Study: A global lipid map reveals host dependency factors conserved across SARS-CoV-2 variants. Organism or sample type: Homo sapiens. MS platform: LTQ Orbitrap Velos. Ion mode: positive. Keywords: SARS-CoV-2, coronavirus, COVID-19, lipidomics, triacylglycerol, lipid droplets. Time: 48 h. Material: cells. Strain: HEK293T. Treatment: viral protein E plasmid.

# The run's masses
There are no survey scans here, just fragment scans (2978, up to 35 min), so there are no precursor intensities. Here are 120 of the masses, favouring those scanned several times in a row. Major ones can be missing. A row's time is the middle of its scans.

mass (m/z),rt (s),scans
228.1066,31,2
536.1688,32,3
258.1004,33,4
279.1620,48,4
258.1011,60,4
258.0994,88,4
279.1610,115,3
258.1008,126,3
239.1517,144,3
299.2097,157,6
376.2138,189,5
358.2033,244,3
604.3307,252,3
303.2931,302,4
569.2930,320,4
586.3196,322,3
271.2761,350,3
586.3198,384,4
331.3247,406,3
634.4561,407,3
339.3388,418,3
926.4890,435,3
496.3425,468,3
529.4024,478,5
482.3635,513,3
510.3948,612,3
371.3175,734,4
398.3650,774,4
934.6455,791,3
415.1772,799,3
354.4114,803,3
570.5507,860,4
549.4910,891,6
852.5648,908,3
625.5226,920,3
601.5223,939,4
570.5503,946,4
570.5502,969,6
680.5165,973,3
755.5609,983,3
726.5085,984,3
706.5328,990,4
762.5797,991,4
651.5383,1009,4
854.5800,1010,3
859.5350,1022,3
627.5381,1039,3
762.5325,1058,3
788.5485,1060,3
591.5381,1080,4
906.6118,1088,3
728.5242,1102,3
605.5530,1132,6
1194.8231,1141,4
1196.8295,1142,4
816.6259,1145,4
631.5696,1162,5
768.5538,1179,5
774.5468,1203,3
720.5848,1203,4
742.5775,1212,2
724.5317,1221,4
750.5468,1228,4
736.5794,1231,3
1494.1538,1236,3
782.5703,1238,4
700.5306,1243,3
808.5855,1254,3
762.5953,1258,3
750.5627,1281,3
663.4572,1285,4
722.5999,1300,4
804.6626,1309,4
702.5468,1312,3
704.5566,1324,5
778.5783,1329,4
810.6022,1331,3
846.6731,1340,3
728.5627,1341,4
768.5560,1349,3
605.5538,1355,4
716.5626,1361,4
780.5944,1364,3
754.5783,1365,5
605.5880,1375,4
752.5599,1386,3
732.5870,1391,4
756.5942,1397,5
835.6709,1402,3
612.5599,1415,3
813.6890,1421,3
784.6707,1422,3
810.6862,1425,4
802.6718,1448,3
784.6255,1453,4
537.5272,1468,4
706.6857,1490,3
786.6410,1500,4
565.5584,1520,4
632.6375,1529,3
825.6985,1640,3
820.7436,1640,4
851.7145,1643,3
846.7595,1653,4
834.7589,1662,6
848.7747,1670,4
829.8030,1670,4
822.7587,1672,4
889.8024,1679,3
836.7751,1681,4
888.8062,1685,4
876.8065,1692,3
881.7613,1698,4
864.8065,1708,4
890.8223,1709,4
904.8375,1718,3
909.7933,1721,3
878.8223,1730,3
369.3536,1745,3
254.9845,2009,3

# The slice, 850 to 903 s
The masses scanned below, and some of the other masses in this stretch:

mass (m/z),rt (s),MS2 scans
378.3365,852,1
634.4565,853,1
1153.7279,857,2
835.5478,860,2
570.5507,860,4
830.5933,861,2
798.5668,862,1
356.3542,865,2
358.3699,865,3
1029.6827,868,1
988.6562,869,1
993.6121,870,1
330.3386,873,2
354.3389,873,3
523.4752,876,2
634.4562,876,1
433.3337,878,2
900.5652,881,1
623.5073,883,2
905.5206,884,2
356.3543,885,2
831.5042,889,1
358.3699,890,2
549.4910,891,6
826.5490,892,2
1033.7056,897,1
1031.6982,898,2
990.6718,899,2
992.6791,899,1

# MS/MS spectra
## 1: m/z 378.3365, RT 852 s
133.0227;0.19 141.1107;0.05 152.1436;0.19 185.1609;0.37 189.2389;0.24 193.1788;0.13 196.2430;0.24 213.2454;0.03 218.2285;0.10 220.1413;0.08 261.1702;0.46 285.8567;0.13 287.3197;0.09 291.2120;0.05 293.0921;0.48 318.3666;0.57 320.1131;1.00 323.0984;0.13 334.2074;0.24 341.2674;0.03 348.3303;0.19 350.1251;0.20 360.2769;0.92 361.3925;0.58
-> Tentative composition C22H45NNaO2+. This ion alone may not settle the call. Some main peaks are unassigned, so the spectrum may be mixed.

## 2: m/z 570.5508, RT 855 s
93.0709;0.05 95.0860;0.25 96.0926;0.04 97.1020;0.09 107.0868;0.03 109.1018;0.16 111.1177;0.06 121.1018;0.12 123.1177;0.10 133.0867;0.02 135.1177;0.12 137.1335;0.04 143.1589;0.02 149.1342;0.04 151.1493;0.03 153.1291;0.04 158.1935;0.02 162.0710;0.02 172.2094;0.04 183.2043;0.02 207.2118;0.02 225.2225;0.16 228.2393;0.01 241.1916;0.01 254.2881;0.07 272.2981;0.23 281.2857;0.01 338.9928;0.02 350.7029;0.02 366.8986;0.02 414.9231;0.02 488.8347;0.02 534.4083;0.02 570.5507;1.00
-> Small ions: 151.1493 C11H19+, 137.1335 C10H17+, 135.1177 C10H15+, 133.0867 C6H13O3+, 123.1177 C9H15+, 121.1018 C9H13+, 111.1177 C8H15+, 109.1018 C8H13+, 97.1020 C7H13+, 95.0860 C7H11+, 93.0709 C7H9+. No confident formula. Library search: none.

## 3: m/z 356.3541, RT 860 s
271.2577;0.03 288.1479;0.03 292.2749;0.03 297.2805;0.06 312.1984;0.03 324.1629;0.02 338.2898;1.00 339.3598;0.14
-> Tentative composition C22H46NO2+. Some main peaks are unassigned, so the spectrum may be mixed.

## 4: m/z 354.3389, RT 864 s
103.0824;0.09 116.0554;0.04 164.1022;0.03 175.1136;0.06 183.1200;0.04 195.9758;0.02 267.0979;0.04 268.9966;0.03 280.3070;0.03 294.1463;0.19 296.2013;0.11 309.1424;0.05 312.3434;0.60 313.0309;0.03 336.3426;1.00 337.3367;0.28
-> Tentative composition C22H44NO2+. This scan alone may not settle the call. Some main peaks are unassigned, so the spectrum may be mixed.

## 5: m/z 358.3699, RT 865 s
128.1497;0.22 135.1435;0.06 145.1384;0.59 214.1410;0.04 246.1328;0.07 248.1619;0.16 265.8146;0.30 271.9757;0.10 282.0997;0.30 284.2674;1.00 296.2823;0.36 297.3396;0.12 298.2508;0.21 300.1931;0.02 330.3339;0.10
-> Tentative composition C22H48NO2+. Some main peaks are unassigned, so the spectrum may be mixed.

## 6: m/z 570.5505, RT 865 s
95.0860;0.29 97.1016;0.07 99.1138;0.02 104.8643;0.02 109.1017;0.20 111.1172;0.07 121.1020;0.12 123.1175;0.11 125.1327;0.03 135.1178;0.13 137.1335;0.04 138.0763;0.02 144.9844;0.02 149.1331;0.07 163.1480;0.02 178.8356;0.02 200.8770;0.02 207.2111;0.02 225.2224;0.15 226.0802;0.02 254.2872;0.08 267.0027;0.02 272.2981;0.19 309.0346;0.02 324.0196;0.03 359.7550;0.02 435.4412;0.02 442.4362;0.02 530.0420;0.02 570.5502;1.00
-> Small ions: 149.1331 C11H17+, 137.1335 C10H17+, 135.1178 C10H15+, 125.1327 C9H17+, 123.1175 C9H15+, 121.1020 C9H13+, 111.1172 C8H15+, 109.1017 C8H13+, 97.1016 C7H13+, 95.0860 C7H11+. No confident formula. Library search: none.

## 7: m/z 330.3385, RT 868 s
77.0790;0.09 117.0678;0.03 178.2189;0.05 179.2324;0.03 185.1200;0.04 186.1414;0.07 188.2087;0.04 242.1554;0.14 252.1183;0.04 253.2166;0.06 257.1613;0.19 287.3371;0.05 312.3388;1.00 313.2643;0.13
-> Tentative composition C20H44NO2+. Some main peaks are unassigned, so the spectrum may be mixed.

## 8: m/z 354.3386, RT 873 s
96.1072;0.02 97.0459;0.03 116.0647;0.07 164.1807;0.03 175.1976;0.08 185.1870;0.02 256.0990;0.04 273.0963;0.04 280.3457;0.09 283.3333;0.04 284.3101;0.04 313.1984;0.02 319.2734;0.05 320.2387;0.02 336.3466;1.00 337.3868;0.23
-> Tentative composition C22H44NO2+. Some main peaks are unassigned, so the spectrum may be mixed.

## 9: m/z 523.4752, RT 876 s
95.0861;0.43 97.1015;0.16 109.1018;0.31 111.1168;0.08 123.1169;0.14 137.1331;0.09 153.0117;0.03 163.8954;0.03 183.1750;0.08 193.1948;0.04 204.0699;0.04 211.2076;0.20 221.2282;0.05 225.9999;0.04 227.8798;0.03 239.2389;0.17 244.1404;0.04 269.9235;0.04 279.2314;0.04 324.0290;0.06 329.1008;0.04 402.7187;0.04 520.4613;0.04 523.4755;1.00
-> Tentative composition C33H63O4+.
Fragment ions: m/z 523.4755 C33H63O4+ (precursor) | m/z 239.2389 C16H31O+ | m/z 221.2282 C16H29+ | m/z 211.2076 C14H27O+ | m/z 183.1750 C12H23O+ | m/z 137.1331 C10H17+ | m/z 123.1169 C9H15+ | m/z 111.1168 C8H15+ | m/z 109.1018 C8H13+ | m/z 97.1015 C7H13+ | m/z 95.0861 C7H11+

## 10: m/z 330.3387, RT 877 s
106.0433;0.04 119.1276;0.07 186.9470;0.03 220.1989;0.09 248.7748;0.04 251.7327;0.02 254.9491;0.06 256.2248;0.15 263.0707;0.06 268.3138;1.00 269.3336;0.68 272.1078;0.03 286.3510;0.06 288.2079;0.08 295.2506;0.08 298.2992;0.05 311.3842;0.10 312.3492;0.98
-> Tentative composition C20H44NO2+. This scan alone may not settle the call. Some main peaks are unassigned, so the spectrum may be mixed.

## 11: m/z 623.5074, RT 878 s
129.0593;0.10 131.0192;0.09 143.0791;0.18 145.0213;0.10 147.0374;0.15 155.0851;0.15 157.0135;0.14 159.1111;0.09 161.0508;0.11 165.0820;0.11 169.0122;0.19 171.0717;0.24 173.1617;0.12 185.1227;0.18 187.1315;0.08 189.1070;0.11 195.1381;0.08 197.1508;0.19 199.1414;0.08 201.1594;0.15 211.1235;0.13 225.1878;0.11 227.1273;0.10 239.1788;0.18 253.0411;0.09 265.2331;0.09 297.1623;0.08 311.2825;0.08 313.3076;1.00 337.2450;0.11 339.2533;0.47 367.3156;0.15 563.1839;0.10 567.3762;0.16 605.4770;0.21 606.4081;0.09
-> Tentative composition C41H67O4+. This scan alone may not settle the call. Some main peaks are unassigned, so the spectrum may be mixed.

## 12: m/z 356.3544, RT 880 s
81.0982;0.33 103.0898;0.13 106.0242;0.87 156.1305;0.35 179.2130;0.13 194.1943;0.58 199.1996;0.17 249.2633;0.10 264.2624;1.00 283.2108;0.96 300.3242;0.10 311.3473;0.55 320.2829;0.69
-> Tentative composition C22H46NO2+. Some main peaks are unassigned, so the spectrum may be mixed.

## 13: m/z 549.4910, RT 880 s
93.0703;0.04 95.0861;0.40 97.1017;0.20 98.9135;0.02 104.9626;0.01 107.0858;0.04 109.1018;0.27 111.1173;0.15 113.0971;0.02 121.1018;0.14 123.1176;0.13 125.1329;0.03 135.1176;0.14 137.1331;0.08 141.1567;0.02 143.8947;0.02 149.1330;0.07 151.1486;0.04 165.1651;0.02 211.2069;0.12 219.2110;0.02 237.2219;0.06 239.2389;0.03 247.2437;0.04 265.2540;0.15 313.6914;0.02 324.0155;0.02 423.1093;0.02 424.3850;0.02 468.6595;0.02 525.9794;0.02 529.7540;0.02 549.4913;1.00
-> Ion C35H65O4+, likely [M+H-H2O]+ of C35H66O5; structure open.
Fragment ions: m/z 549.4913 C35H65O4+ (precursor) | m/z 265.2540 C18H33O+ | m/z 247.2437 C18H31+ | m/z 239.2389 C16H31O+ | m/z 237.2219 C16H29O+ | m/z 211.2069 C14H27O+ | m/z 165.1651 C12H21+ | m/z 151.1486 C11H19+ | m/z 149.1330 C11H17+ | m/z 137.1331 C10H17+ | m/z 135.1176 C10H15+ | m/z 125.1329 C9H17+ | m/z 123.1176 C9H15+ | m/z 121.1018 C9H13+ | m/z 113.0971 C7H13O+ | m/z 111.1173 C8H15+ | m/z 109.1018 C8H13+ | m/z 107.0858 C8H11+ | m/z 97.1017 C7H13+ | m/z 95.0861 C7H11+ | m/z 93.0703 C7H9+

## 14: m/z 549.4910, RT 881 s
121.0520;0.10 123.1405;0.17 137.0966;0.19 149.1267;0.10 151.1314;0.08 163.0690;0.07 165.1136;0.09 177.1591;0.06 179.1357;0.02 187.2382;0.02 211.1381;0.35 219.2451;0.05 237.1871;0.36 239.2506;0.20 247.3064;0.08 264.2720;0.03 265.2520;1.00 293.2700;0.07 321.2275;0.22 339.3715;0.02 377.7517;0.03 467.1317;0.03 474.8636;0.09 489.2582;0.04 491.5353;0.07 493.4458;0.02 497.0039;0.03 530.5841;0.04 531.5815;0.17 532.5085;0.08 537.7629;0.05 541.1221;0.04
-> Tentative composition C35H65O4+.

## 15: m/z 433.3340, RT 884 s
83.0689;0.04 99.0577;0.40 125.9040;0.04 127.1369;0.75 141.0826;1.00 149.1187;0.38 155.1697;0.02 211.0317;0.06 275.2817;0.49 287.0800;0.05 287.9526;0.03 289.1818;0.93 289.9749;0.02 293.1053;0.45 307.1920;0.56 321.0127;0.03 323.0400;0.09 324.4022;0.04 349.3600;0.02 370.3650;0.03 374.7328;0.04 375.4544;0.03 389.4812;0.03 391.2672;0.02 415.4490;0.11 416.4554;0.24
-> Tentative composition C27H45O4+. This scan alone may not settle the call. Some main peaks are unassigned, so the spectrum may be mixed.

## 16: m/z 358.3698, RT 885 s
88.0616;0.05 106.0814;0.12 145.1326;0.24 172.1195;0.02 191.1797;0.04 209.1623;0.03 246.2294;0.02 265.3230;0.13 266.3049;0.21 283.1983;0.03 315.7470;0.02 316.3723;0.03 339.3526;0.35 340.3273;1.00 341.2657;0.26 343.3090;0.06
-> Tentative composition C22H48NO2+.

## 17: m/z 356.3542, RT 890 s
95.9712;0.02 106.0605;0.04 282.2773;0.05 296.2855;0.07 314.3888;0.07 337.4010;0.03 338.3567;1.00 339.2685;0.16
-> Ion formula C22H46NO2+; adduct and structure open. Some main peaks are unassigned, so the spectrum may be mixed.

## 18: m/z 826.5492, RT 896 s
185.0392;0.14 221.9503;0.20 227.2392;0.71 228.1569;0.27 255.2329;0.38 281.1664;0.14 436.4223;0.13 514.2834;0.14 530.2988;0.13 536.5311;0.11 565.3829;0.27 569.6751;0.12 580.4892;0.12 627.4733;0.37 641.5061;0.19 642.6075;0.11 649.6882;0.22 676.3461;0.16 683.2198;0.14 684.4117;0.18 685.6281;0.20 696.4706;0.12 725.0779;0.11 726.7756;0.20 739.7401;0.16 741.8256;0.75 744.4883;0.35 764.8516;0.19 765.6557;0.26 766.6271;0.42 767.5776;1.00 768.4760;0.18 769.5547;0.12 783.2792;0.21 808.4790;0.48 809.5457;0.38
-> Tentative composition C41H81NO13P+. This ion alone may not settle the call.

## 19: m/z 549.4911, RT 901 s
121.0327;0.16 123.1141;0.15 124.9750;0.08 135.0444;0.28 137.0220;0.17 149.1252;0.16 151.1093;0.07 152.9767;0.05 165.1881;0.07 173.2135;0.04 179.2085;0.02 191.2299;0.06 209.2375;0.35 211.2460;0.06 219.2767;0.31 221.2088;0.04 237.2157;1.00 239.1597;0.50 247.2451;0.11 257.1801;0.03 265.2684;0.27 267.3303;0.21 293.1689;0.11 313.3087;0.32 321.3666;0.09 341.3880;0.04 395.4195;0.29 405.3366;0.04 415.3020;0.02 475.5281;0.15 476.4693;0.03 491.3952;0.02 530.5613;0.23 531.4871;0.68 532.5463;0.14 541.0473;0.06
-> Ion formula C35H65O4+; adduct and structure open. This scan alone may not settle the call. Some main peaks are unassigned, so the spectrum may be mixed.

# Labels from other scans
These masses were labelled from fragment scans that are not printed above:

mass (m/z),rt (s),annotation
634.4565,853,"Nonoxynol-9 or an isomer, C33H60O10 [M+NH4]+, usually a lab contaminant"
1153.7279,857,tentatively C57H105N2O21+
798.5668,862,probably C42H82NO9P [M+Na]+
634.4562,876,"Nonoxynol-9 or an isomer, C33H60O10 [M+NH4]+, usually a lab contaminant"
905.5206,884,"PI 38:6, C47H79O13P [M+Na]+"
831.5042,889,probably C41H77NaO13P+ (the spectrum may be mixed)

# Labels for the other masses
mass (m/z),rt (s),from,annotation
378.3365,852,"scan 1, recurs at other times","tentatively C22H45NNaO2+ (the spectrum may be mixed) (perhaps background, or a peak's tail)"
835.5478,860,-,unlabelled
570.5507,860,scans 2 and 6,unlabelled
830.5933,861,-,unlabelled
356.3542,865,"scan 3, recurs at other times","tentatively C22H46NO2+ (the spectrum may be mixed) (perhaps background, or a peak's tail)"
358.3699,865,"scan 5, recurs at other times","tentatively C22H48NO2+ (the spectrum may be mixed) (perhaps background, or a peak's tail)"
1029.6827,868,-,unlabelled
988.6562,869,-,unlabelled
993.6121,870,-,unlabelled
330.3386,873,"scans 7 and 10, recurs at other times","tentatively C20H44NO2+ (the spectrum may be mixed) (perhaps background, or a peak's tail)"
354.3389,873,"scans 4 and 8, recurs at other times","tentatively C22H44NO2+ (the spectrum may be mixed) (perhaps background, or a peak's tail)"
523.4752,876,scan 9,tentatively C33H63O4+
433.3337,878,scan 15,tentatively C27H45O4+ (the spectrum may be mixed)
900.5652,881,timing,probably [M+NH4]+ of the molecule that gives 905.5206 (PI 38:6)
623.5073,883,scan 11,tentatively C41H67O4+ (the spectrum may be mixed)
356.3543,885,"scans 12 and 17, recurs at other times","tentatively C22H46NO2+ (the spectrum may be mixed) (perhaps background, or a peak's tail)"
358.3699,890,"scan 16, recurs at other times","tentatively C22H48NO2+ (perhaps background, or a peak's tail)"
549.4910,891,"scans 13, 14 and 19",probably C35H66O5 [M+H-H2O]+
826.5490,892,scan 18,tentatively C41H81NO13P+
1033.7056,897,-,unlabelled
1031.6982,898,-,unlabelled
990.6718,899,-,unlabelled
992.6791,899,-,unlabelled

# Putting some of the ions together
- At 884 s, 2 masses probably come from one molecule, PI 38:6 (C47H79O13P): 905.5206 [M+Na]+ and 900.5652 [M+NH4]+.